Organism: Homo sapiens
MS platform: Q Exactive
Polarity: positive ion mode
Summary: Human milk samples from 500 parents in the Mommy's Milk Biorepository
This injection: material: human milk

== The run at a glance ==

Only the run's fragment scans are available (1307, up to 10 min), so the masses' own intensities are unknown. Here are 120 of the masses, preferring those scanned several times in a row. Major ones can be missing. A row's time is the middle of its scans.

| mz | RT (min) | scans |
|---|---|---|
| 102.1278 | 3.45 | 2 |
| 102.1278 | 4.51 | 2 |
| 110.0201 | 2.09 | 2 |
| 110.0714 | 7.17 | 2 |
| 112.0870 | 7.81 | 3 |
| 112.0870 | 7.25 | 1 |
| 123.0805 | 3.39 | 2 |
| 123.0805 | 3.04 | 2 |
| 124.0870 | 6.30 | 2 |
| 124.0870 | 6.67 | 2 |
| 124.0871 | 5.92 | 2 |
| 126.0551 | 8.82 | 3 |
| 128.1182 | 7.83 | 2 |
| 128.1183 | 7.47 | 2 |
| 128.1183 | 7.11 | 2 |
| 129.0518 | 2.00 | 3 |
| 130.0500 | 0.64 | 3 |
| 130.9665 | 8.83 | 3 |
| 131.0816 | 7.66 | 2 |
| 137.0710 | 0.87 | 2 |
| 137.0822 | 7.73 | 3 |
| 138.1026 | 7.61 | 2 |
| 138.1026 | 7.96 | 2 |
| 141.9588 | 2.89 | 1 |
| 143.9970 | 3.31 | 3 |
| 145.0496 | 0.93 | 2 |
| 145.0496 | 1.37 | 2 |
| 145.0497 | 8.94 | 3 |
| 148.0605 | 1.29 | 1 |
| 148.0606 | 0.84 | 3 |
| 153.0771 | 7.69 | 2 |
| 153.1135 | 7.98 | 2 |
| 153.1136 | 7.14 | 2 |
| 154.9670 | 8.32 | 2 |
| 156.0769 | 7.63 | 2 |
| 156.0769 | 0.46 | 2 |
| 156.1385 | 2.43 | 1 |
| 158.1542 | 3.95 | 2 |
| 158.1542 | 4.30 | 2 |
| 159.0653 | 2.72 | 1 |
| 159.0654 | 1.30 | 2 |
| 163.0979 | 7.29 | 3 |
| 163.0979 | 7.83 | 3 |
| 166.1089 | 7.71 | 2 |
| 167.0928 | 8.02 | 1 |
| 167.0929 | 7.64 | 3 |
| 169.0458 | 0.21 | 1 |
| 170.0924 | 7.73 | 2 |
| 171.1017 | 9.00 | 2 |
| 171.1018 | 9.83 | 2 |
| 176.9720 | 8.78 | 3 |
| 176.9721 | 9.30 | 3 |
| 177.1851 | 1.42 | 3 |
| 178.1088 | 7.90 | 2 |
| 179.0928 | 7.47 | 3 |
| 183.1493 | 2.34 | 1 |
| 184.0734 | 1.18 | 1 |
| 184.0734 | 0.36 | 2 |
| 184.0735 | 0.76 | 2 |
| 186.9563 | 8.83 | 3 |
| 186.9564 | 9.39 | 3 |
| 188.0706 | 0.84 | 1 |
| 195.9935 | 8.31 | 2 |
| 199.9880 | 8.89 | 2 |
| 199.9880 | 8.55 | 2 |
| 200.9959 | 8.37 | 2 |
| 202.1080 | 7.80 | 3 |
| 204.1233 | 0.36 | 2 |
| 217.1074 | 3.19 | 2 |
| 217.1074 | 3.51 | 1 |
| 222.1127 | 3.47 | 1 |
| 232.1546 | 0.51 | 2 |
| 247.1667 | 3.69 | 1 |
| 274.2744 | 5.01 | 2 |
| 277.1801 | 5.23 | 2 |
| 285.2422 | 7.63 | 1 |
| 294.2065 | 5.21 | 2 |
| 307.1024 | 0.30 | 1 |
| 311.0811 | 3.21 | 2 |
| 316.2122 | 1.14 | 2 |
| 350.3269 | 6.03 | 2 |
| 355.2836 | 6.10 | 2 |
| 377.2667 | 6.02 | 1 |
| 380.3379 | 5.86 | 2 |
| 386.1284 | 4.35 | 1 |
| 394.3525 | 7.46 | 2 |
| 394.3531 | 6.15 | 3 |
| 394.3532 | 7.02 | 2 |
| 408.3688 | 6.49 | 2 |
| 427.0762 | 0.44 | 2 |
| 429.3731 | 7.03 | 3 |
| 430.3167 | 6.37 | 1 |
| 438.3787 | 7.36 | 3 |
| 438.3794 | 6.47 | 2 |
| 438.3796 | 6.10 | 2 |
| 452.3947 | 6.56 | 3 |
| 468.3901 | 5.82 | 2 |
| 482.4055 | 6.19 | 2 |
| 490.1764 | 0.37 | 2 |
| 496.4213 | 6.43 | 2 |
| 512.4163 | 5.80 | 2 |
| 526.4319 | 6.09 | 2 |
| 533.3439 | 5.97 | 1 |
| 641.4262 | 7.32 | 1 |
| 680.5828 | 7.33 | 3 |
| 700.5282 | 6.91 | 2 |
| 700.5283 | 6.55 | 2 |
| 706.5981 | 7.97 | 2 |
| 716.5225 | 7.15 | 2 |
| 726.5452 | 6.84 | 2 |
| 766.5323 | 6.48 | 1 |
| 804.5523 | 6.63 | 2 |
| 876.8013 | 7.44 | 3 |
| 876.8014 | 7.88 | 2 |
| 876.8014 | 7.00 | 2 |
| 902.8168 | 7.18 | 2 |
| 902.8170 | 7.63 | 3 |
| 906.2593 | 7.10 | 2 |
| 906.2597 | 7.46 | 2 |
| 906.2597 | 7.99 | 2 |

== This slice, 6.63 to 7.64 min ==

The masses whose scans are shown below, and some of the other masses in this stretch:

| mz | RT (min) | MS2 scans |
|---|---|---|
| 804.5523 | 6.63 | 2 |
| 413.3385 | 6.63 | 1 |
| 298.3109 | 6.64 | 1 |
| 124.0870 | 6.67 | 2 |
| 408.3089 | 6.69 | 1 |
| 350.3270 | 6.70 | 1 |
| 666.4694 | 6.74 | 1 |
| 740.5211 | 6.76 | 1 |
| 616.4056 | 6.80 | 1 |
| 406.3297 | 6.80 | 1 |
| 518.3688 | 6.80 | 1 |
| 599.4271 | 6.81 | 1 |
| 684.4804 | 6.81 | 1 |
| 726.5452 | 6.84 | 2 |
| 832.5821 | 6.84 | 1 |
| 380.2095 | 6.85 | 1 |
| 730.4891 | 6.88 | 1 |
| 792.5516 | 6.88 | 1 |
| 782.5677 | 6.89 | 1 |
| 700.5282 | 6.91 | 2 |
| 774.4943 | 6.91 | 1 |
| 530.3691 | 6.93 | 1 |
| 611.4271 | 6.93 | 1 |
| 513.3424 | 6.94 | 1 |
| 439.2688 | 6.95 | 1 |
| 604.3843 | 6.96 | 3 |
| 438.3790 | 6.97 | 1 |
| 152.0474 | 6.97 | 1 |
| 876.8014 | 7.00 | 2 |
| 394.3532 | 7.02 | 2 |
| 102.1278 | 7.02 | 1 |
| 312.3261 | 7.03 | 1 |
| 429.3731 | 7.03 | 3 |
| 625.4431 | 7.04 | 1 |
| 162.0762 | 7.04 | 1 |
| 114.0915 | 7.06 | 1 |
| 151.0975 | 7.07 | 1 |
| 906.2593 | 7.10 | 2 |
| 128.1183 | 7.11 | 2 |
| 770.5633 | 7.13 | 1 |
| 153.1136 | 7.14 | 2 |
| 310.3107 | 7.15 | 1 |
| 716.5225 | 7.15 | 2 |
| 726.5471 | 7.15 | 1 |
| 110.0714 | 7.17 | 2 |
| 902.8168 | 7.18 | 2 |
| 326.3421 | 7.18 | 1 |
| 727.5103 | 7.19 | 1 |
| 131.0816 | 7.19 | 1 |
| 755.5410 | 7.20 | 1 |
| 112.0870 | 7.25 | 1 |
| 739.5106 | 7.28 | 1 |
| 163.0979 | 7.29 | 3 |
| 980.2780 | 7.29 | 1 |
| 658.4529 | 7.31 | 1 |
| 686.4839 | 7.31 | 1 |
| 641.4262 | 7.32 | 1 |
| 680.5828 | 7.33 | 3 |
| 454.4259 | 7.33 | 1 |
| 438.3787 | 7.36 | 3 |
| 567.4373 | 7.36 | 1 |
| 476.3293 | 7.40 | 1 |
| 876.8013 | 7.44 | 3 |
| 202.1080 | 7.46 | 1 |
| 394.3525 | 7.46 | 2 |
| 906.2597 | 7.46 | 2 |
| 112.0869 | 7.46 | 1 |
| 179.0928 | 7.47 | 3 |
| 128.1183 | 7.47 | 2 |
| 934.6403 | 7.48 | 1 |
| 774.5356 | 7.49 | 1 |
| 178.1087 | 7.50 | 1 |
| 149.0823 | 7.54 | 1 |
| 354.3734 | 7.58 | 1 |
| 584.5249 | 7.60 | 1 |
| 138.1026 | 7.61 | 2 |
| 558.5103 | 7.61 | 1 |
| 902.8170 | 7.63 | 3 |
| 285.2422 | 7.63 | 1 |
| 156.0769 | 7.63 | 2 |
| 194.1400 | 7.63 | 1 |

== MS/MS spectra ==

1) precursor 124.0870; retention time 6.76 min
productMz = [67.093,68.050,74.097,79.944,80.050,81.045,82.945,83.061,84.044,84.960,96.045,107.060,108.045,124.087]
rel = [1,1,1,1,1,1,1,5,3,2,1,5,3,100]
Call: Ion formula C6H10N3+; adduct and structure open. Estimated probability 1.00. Class: Diazines.
Peaks:
m/z 68.050 C4H6N+ loss of C2H4N2
m/z 80.050 C5H6N+ loss of CH4N2
m/z 81.045 C4H5N2+ loss of C2H5N
m/z 83.061 C4H7N2+ loss of C2H3N
m/z 107.060 C6H7N2+ loss of NH3
m/z 124.087 precursor

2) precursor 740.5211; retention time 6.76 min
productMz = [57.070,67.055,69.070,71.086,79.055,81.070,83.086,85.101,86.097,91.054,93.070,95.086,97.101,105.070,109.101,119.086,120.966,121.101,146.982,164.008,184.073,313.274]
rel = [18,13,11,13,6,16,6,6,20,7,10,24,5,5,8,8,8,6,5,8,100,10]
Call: Ion formula C39H76NNaO8P+; adduct and structure open. This ion alone may not settle the call. Estimated probability 0.95.
Peaks:
m/z 57.070 C4H9+
m/z 67.055 C5H7+
m/z 69.070 C5H9+
m/z 71.086 C5H11+
m/z 79.055 C6H7+
m/z 81.070 C6H9+
m/z 83.086 C6H11+
m/z 85.101 C6H13+
m/z 86.097 C5H12N+
m/z 91.054 C7H7+
m/z 93.070 C7H9+
m/z 95.086 C7H11+
m/z 97.101 C7H13+
m/z 105.070 C8H9+
m/z 109.101 C8H13+
m/z 119.086 C9H11+
m/z 121.101 C9H13+
m/z 146.982 C2H5NaO4P+
m/z 164.008 C2H8NNaO4P+
m/z 313.274 C19H37O3+

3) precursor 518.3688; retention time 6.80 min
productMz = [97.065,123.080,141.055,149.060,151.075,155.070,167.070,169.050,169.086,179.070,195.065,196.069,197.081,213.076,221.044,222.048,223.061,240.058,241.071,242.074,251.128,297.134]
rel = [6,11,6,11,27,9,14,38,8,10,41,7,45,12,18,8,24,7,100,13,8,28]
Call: Ion C27H52NO8+, likely [M+NH4]+ of C27H48O8; structure open. Estimated probability 0.91.
Peaks:
m/z 97.065 C6H9O+
m/z 123.080 C8H11O+
m/z 141.055 C7H9O3+
m/z 149.060 C9H9O2+
m/z 151.075 C9H11O2+
m/z 155.070 C8H11O3+
m/z 167.070 C9H11O3+
m/z 169.050 C8H9O4+
m/z 169.086 C9H13O3+
m/z 179.070 C10H11O3+
m/z 195.065 C10H11O4+
m/z 197.081 C10H13O4+
m/z 213.076 C10H13O5+
m/z 221.044 C11H9O5+
m/z 223.061 C11H11O5+
m/z 241.071 C11H13O6+
m/z 251.128 C14H19O4+

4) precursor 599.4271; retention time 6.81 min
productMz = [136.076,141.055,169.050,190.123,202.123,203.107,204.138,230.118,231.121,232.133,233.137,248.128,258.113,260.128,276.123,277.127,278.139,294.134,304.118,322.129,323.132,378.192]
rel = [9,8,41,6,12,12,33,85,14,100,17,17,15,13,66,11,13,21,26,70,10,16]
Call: Ion formula probably C32H59N2O8+. This ion alone may not settle the call. Estimated probability 0.52.
Peaks:
m/z 136.076 C8H10NO+
m/z 141.055 C7H9O3+
m/z 169.050 C8H9O4+
m/z 190.123 C12H16NO+
m/z 202.123 C13H16NO+
m/z 203.107 C13H15O2+
m/z 204.138 C13H18NO+
m/z 230.118 C14H16NO2+
m/z 232.133 C14H18NO2+
m/z 248.128 C14H18NO3+
m/z 258.113 C15H16NO3+
m/z 260.128 C15H18NO3+
m/z 276.123 C15H18NO4+
m/z 278.139 C15H20NO4+
m/z 294.134 C15H20NO5+
m/z 304.118 C16H18NO5+
m/z 322.129 C16H20NO6+

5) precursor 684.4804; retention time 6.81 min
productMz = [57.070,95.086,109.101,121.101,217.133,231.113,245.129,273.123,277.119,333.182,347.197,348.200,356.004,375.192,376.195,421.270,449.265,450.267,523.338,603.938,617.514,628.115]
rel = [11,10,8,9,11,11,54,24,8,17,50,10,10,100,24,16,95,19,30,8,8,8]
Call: Fragments with one fitting formula: 121.101 C9H13+, 109.101 C8H13+, 95.086 C7H11+, 57.070 C4H9+.

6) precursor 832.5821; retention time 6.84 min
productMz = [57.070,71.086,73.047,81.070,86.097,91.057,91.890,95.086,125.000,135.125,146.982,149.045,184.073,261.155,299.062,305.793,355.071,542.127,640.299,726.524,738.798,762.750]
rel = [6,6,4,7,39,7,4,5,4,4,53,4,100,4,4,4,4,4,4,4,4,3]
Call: Ion formula probably C46H84NNaO8P+. Estimated probability 0.81. Class: Glycerophospholipids.
Peaks:
m/z 57.070 C4H9+
m/z 71.086 C5H11+
m/z 81.070 C6H9+
m/z 86.097 C5H12N+
m/z 95.086 C7H11+
m/z 146.982 C2H5NaO4P+
m/z 149.045 C5H9O5+
m/z 726.524 C44H73NO5P+

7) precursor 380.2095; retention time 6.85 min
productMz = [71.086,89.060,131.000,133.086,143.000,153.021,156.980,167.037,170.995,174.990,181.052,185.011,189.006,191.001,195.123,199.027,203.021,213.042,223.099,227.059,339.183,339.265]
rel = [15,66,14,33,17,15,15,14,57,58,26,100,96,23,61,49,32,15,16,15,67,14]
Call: Likely metal adduct ion. This scan alone may not settle the call. Estimated probability 0.85.

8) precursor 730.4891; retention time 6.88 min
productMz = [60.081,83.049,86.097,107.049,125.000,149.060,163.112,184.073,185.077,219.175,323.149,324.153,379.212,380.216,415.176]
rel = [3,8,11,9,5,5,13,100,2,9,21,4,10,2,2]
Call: Fragments with one fitting formula: 163.112 C11H15O+, 107.049 C7H7O+, 86.097 C5H12N+, 83.049 C5H7O+.

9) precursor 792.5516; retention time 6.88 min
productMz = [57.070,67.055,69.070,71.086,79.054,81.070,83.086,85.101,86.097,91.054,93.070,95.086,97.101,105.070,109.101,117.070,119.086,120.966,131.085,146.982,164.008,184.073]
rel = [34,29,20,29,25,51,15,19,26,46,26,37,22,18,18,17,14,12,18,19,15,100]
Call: Ion formula C45H79NO8P+; adduct and structure open. Estimated probability 0.99.
Peaks:
m/z 57.070 C4H9+
m/z 67.055 C5H7+
m/z 69.070 C5H9+
m/z 71.086 C5H11+
m/z 79.054 C6H7+
m/z 81.070 C6H9+
m/z 83.086 C6H11+
m/z 85.101 C6H13+
m/z 86.097 C5H12N+
m/z 91.054 C7H7+
m/z 93.070 C7H9+
m/z 95.086 C7H11+
m/z 97.101 C7H13+
m/z 105.070 C8H9+
m/z 109.101 C8H13+
m/z 117.070 C9H9+
m/z 119.086 C9H11+
m/z 131.085 C10H11+
m/z 184.073 C5H15NO4P+

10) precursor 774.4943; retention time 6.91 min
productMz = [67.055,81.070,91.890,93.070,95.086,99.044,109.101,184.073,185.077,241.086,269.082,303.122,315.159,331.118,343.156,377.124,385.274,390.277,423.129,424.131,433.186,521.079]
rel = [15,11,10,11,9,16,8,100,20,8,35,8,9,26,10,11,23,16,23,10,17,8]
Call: Fragments with one fitting formula: 109.101 C8H13+, 99.044 C5H7O2+, 95.086 C7H11+, 93.070 C7H9+, 81.070 C6H9+, 67.055 C5H7+.

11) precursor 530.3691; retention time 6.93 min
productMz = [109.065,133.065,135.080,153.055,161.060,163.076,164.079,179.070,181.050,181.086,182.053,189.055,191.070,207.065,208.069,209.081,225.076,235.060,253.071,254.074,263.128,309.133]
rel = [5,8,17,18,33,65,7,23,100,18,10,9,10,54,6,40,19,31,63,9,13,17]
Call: Ion C28H52NO8+, likely [M+NH4]+ of C28H48O8; structure open. Estimated probability 0.87.
Peaks:
m/z 109.065 C7H9O+
m/z 133.065 C9H9O+
m/z 135.080 C9H11O+
m/z 153.055 C8H9O3+
m/z 161.060 C10H9O2+
m/z 163.076 C10H11O2+
m/z 179.070 C10H11O3+
m/z 181.050 C9H9O4+
m/z 181.086 C10H13O3+
m/z 189.055 C11H9O3+
m/z 191.070 C11H11O3+
m/z 207.065 C11H11O4+
m/z 209.081 C11H13O4+
m/z 225.076 C11H13O5+
m/z 235.060 C12H11O5+
m/z 253.071 C12H13O6+
m/z 263.128 C15H19O4+

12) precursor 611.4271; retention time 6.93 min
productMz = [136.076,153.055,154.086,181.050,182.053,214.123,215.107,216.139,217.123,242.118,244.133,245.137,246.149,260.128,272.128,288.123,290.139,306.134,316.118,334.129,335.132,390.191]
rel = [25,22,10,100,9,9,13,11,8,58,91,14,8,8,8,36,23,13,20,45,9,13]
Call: Fragments with one fitting formula: 154.086 C8H12NO2+, 153.055 C8H9O3+, 136.076 C8H10NO+. Commonly read as 136.076 (tyrosine immonium), though other structures fit.

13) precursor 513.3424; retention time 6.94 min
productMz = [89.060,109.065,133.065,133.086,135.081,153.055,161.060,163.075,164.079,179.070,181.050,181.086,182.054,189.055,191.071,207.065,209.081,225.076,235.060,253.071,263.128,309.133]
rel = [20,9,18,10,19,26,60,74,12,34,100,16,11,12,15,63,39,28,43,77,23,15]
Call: Appears at about the same time as scan 11, and the two masses fit one molecule, C28H48O8, as [M+NH4]+ there and [M+H]+ here. The ion is then C28H49O8+.
Peaks:
m/z 109.065 C7H9O+
m/z 133.065 C9H9O+
m/z 135.081 C9H11O+
m/z 153.055 C8H9O3+
m/z 161.060 C10H9O2+
m/z 163.075 C10H11O2+
m/z 179.070 C10H11O3+
m/z 181.050 C9H9O4+
m/z 181.086 C10H13O3+
m/z 189.055 C11H9O3+
m/z 191.071 C11H11O3+
m/z 207.065 C11H11O4+
m/z 209.081 C11H13O4+
m/z 225.076 C11H13O5+
m/z 235.060 C12H11O5+
m/z 253.071 C12H13O6+
m/z 263.128 C15H19O4+

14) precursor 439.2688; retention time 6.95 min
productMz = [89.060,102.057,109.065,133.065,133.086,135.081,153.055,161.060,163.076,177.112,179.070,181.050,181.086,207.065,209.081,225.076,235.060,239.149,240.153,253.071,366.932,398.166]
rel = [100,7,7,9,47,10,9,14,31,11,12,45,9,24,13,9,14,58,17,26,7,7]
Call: Formula candidates: C24H39O7+, score 0.74. Assuming C24H39O7+: fragments: 253.071 C12H13O6+, 239.149 C10H23O6+, 235.060 C12H11O5+, 225.076 C11H13O5+, 209.081 C11H13O4+, 207.065 C11H11O4+, 181.086 C10H13O3+, 181.050 C9H9O4+, 179.070 C10H11O3+, 163.076 C10H11O2+, 161.060 C10H9O2+, 153.055 C8H9O3+, 135.081 C9H11O+, 133.065 C9H9O+, 109.065 C7H9O+.

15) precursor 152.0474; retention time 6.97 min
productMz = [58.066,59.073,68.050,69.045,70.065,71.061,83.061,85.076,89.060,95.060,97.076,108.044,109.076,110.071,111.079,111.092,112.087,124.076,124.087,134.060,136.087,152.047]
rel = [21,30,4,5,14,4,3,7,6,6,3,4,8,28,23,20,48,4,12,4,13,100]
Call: Ion formula probably C6H11KNO+. This ion alone may not settle the call.

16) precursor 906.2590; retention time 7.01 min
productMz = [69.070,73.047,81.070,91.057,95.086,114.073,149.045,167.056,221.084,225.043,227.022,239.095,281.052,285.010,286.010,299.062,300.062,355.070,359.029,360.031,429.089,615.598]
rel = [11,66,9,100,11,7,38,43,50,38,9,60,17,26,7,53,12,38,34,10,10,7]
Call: Fragments with one fitting formula: 149.045 C5H9O5+, 95.086 C7H11+, 81.070 C6H9+, 69.070 C5H9+.

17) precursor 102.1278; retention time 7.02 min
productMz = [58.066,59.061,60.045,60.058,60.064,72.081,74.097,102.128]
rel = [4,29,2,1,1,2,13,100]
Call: Ion formula C6H16N+; adduct and structure open. Possibly formed in the source.

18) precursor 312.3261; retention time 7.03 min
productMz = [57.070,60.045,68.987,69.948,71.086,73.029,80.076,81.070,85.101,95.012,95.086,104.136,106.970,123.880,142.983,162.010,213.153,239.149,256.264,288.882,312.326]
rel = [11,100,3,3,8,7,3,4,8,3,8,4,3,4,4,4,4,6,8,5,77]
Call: Ion C20H42NO+, likely [M+H]+ of C20H41NO; structure open. Estimated probability 0.93.
Ranked candidates for C20H41NO [M+H]+:
N-octadecylacetamide, CCCCCCCCCCCCCCCCCCNC(C)=O 19%
N-octadecan-2-ylacetamide, CCCCCCCCCCCCCCCCC(C)NC(C)=O 4%
not listed 77%
Peaks:
m/z 57.070 C4H9+
m/z 60.045 C2H6NO+
m/z 71.086 C5H11+
m/z 85.101 C6H13+
m/z 95.086 C7H11+
m/z 256.264 C16H34NO+ loss of C4H8
m/z 312.326 precursor

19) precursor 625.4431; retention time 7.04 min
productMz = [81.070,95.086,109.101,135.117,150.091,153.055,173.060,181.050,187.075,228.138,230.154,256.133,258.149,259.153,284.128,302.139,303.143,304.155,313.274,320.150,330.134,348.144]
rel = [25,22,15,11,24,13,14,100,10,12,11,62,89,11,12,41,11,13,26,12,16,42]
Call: Ion formula probably C34H61N2O8+. This spectrum alone may not be enough to confirm it. Estimated probability 0.52.
Peaks:
m/z 81.070 C6H9+
m/z 95.086 C7H11+
m/z 109.101 C8H13+
m/z 135.117 C10H15+
m/z 150.091 C9H12NO+
m/z 153.055 C8H9O3+
m/z 173.060 C11H9O2+
m/z 181.050 C9H9O4+
m/z 187.075 C12H11O2+
m/z 228.138 C15H18NO+
m/z 230.154 C15H20NO+
m/z 256.133 C16H18NO2+
m/z 258.149 C16H20NO2+
m/z 284.128 C17H18NO3+
m/z 302.139 C17H20NO4+
m/z 304.155 C17H22NO4+
m/z 313.274 C19H37O3+
m/z 320.150 C17H22NO5+
m/z 330.134 C18H20NO5+

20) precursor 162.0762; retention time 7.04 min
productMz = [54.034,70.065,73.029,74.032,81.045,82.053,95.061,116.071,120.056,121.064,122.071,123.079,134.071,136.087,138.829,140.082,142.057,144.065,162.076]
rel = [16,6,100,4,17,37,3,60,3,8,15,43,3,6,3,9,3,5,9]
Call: Ion formula C6H12NO4+; adduct and structure open. This scan alone may not settle the call. Estimated probability 0.98.
Peaks:
m/z 54.034 C3H4N+
m/z 70.065 C4H8N+ loss of C2H4O4
m/z 73.029 C3H5O2+ loss of C3H7NO2
m/z 116.071 C5H10NO2+ loss of CH2O2
m/z 144.065 C6H10NO3+ loss of H2O
m/z 162.076 precursor

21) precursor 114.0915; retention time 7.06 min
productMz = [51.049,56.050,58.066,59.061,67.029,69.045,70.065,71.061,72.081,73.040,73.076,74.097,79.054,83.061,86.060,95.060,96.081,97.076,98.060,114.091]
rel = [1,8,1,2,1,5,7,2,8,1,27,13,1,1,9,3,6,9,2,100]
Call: Ion C6H12NO+, likely [M+H]+ of C6H11NO; structure open. Estimated probability 0.80.
Ranked candidates for C6H11NO [M+H]+:
Caprolactam, OC1=NCCCCC1 23%
4-(ethylamino)but-3-en-2-one, CCNC=CC(C)=O 11%
4-iminohexan-2-one, CCC(=N)CC(C)=O 8%
not listed 58%
Peaks:
m/z 56.050 C3H6N+ loss of C3H6O
m/z 58.066 C3H8N+ loss of C3H4O
m/z 70.065 C4H8N+ loss of C2H4O
m/z 72.081 C4H10N+ loss of C2H2O
m/z 79.054 C6H7+ loss of H2O + NH3
m/z 86.060 C4H8NO+ loss of C2H4
m/z 96.081 C6H10N+ loss of H2O
m/z 98.060 C5H8NO+ loss of CH4
m/z 114.091 precursor

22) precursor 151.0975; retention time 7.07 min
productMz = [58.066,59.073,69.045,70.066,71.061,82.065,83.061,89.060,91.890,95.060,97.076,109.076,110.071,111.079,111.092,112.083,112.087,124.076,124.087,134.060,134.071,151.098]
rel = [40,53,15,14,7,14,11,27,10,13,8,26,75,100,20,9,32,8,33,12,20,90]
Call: Ion formula probably C7H11N4+. This scan alone may not settle the call. Estimated probability 0.70.
Peaks:
m/z 58.066 C3H8N+ loss of C4H3N3
m/z 69.045 C3H5N2+ loss of C4H6N2
m/z 70.066 C4H8N+ loss of C3H3N3
m/z 71.061 C3H7N2+ loss of C4H4N2
m/z 82.065 C5H8N+ loss of C2H3N3
m/z 83.061 C4H7N2+ loss of C3H4N2
m/z 95.060 C5H7N2+ loss of C2H4N2
m/z 97.076 C5H9N2+ loss of C2H2N2
m/z 109.076 C6H9N2+ loss of CH2N2
m/z 110.071 C5H8N3+ loss of C2H3N
m/z 111.092 C6H11N2+ loss of CN2
m/z 112.087 C5H10N3+ loss of C2HN
m/z 124.087 C6H10N3+ loss of HCN
m/z 134.071 C7H8N3+ loss of NH3
m/z 151.098 precursor

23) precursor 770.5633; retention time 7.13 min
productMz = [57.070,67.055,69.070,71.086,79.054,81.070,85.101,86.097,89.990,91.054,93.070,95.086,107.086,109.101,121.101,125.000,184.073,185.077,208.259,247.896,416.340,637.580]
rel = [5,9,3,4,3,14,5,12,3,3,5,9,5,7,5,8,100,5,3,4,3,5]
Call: Fragments with one fitting formula: 109.101 C8H13+, 95.086 C7H11+, 86.097 C5H12N+, 85.101 C6H13+, 81.070 C6H9+, 67.055 C5H7+.

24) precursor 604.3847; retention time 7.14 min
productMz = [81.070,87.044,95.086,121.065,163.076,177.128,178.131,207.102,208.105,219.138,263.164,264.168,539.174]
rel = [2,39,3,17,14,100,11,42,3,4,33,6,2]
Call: [M+NH4]+ of C34H50O8, probably Cc1cc(CCC(=O)OCCOCCOCCOC(=O)CCc2cc(C)c(O)c(C(C)(C)C)c2)cc(C(C)(C)C)c1O. Estimated probability 0.85.
Ranked candidates for C34H50O8 [M+NH4]+:
Cc1cc(CCC(=O)OCCOCCOCCOC(=O)CCc2cc(C)c(O)c(C(C)(C)C)c2)cc(C(C)(C)C)c1O 85%
not listed 15%
Peaks:
m/z 87.044 C4H7O2+
m/z 121.065 C8H9O+
m/z 163.076 C10H11O2+
m/z 177.128 C12H17O+ (*Cc1cc(C)c(O)c(C(C)(C)C)c1)
m/z 207.102 C12H15O3+
m/z 263.164 C16H23O3+ (*CCOC(=O)CCc1cc(C)c(O)c(C(C)(C)C)c1)

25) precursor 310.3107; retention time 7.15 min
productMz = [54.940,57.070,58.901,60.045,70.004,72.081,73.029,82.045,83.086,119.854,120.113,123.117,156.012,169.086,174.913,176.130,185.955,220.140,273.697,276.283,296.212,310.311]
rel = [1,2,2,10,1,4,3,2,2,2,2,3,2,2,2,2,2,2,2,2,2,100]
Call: Ion C20H40NO+, likely [M+H]+ of C20H39NO; structure open.

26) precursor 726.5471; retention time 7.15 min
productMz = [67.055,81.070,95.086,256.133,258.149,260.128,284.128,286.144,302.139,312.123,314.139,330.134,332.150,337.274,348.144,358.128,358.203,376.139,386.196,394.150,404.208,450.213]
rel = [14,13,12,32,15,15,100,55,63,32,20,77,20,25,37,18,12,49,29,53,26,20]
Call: Fragments with one fitting formula: 95.086 C7H11+, 81.070 C6H9+, 67.055 C5H7+.

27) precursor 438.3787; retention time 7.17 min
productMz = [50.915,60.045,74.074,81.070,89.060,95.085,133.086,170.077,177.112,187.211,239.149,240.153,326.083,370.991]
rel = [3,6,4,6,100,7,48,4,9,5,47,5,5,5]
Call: Ion C23H52NO6+, likely [M+NH4]+ of C23H48O6; structure open. Estimated probability 0.88. Class: Organooxygen compounds.
Ranked candidates for C23H48O6 [M+NH4]+:
2-[2-[2-[2-(2-tridecoxyethoxy)ethoxy]ethoxy]ethoxy]ethanol, CCCCCCCCCCCCCOCCOCCOCCOCCOCCO 13%
CCCCCCCCCCCC(C)OCCOCCOCCOCCOCCO (in silico) 8%
CCCCCCCC(CCCCC)OCCOCCOCCOCCOCCO 3%
not listed 76%
Peaks:
m/z 81.070 C6H9+
m/z 95.085 C7H11+
m/z 239.149 C10H23O6+

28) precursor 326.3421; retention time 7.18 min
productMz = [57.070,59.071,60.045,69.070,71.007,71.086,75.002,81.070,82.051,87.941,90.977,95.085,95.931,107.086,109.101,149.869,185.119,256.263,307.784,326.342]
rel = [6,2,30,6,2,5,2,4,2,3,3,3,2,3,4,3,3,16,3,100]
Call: [M+H]+ of C21H43NO; probably amylamine-C16:0, CCCCCCCCCCCCCCCC(=O)NCCCCC or a near isomer. Estimated probability 0.77.
Peaks:
m/z 57.070 C4H9+
m/z 60.045 C2H6NO+
m/z 69.070 C5H9+
m/z 71.086 C5H11+
m/z 81.070 C6H9+
m/z 95.085 C7H11+
m/z 107.086 C8H11+
m/z 109.101 C8H13+
m/z 256.263 C16H34NO+ loss of C5H10
m/z 326.342 precursor

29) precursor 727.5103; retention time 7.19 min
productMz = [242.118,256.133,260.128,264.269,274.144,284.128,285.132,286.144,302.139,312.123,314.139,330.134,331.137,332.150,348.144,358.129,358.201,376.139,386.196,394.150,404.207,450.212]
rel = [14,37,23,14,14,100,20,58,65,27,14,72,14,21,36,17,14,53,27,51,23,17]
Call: Formula candidates: C39H71N2O10+, score 0.51. Assuming C39H71N2O10+: fragment formulas: 394.150 C19H24NO8+, 386.196 C22H28NO5+, 376.139 C19H22NO7+, 358.201 C21H28NO4+, 358.129 C19H20NO6+, 348.144 C18H22NO6+, 332.150 C18H22NO5+, 330.134 C18H20NO5+, 314.139 C18H20NO4+, 312.123 C18H18NO4+, 302.139 C17H20NO4+, 286.144 C17H20NO3+, 284.128 C17H18NO3+, 274.144 C16H20NO3+, 264.269 C18H34N+, 260.128 C15H18NO3+, 256.133 C16H18NO2+, 242.118 C15H16NO2+.

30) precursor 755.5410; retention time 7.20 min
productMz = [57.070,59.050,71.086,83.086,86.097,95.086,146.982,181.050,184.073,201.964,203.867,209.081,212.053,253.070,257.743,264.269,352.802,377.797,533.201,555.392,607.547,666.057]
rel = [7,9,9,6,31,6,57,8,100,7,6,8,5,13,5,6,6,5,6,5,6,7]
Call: Fragments with one fitting formula: 95.086 C7H11+, 86.097 C5H12N+, 83.086 C6H11+, 71.086 C5H11+, 59.050 C3H7O+, 57.070 C4H9+.

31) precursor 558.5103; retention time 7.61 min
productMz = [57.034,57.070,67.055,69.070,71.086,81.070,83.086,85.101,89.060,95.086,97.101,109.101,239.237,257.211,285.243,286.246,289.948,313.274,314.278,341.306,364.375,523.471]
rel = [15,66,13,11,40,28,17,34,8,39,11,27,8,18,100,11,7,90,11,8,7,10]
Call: Level 3: DG 14:0_16:0 | C33H64O5 | [M+NH4]+.
Peaks:
m/z 57.034 C3H5O+
m/z 57.070 C4H9+
m/z 67.055 C5H7+
m/z 69.070 C5H9+
m/z 71.086 C5H11+
m/z 81.070 C6H9+
m/z 83.086 C6H11+
m/z 85.101 C6H13+
m/z 95.086 C7H11+
m/z 97.101 C7H13+
m/z 109.101 C8H13+
m/z 239.237 C16H31O+
m/z 257.211 C15H29O3+
m/z 285.243 C17H33O3+
m/z 313.274 C19H37O3+
m/z 341.306 C21H41O3+
m/z 523.471 C33H63O4+ loss of H2O + NH3

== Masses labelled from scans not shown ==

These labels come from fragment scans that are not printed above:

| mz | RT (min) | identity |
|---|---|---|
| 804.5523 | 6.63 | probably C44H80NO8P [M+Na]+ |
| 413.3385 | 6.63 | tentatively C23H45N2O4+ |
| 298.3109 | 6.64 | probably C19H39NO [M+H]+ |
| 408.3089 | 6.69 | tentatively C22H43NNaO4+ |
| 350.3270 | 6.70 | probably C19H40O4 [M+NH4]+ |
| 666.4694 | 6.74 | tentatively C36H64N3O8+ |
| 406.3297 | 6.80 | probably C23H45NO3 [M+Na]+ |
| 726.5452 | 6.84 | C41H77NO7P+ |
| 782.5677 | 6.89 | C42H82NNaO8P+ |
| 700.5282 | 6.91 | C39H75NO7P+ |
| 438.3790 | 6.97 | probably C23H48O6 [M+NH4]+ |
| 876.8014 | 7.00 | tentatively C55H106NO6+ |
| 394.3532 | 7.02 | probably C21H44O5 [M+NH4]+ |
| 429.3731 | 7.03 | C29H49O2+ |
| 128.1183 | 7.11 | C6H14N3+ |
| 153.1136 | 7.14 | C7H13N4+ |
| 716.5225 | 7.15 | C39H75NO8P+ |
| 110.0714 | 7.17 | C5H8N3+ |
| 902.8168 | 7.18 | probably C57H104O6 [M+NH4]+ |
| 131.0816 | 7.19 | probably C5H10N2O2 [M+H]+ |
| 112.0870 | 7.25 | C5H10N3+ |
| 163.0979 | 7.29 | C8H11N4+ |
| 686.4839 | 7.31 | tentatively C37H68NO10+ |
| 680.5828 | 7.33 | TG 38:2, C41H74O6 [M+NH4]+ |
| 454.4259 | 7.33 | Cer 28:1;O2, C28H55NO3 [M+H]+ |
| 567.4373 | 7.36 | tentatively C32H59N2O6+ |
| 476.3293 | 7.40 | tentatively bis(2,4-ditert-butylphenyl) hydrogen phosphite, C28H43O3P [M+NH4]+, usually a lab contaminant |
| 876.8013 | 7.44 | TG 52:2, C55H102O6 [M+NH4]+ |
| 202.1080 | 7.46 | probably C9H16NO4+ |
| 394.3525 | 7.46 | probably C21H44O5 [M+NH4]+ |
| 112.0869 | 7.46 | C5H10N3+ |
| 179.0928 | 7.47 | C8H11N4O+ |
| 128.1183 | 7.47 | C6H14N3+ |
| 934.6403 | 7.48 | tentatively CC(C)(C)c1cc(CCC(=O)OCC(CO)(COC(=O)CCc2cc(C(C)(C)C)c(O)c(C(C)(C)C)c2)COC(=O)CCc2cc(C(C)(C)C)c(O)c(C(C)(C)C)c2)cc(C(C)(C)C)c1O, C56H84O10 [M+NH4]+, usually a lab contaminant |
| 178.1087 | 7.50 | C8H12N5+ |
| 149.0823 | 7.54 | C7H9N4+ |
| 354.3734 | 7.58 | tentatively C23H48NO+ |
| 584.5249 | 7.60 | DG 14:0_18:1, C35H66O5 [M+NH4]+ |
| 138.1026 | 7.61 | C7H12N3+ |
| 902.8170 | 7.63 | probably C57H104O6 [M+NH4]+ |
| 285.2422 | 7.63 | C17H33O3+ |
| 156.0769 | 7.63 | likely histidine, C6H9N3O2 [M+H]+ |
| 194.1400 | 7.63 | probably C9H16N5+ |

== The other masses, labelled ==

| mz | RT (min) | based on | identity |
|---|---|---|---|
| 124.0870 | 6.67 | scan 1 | C6H10N3+ |
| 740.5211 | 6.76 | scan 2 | probably C39H76NNaO8P+ |
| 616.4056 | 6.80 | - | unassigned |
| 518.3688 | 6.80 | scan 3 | probably C27H48O8 [M+NH4]+ |
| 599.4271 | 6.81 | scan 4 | tentatively C32H59N2O8+ |
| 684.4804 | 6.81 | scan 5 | unassigned |
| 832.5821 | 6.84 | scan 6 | tentatively C46H84NNaO8P+ |
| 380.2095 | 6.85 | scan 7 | probably a metal adduct ion |
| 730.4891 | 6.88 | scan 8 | unassigned |
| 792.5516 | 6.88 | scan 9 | C45H79NO8P+ |
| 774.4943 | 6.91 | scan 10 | unassigned |
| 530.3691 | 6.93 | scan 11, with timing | probably [M+NH4]+ of the molecule that gives 513.3424 (C28H48O8) |
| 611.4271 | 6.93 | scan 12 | unassigned |
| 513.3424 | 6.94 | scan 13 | probably C28H48O8 [M+H]+ |
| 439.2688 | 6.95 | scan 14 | unassigned |
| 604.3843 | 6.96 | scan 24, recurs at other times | likely Cc1cc(CCC(=O)OCCOCCOCCOC(=O)CCc2cc(C)c(O)c(C(C)(C)C)c2)cc(C(C)(C)C)c1O, C34H50O8 [M+NH4]+, usually a lab contaminant (perhaps background, or a peak's tail) |
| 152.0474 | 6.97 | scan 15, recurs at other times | tentatively C6H11KNO+ (perhaps background, or a peak's tail) |
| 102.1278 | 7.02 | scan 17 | probably C6H16N+ |
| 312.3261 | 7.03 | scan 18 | probably C20H41NO [M+H]+ |
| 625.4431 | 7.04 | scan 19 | tentatively C34H61N2O8+ |
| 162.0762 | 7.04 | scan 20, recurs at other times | probably C6H12NO4+ (perhaps background, or a peak's tail) |
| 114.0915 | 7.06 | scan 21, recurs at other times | probably C6H11NO [M+H]+ (perhaps background, or a peak's tail) |
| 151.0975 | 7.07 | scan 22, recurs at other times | tentatively C7H11N4+ (perhaps background, or a peak's tail) |
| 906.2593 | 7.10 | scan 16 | unassigned |
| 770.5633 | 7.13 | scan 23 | unassigned |
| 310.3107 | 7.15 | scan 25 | probably C20H39NO [M+H]+ |
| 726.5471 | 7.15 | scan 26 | unassigned |
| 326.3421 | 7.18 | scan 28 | likely amylamine-C16:0 or an isomer, C21H43NO [M+H]+, usually a lab contaminant |
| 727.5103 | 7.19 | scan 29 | unassigned |
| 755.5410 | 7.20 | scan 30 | unassigned |
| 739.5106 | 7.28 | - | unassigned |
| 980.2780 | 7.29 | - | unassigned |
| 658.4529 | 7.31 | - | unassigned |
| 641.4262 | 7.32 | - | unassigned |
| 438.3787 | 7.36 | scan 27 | probably C23H48O6 [M+NH4]+ |
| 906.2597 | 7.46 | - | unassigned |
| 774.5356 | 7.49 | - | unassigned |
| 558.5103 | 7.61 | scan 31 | DG 14:0_16:0, C33H64O5 [M+NH4]+ |

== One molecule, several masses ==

- At 6.94 min, 2 masses probably come from one molecule, C28H48O8: 513.3424 [M+H]+ and 530.3691 [M+NH4]+.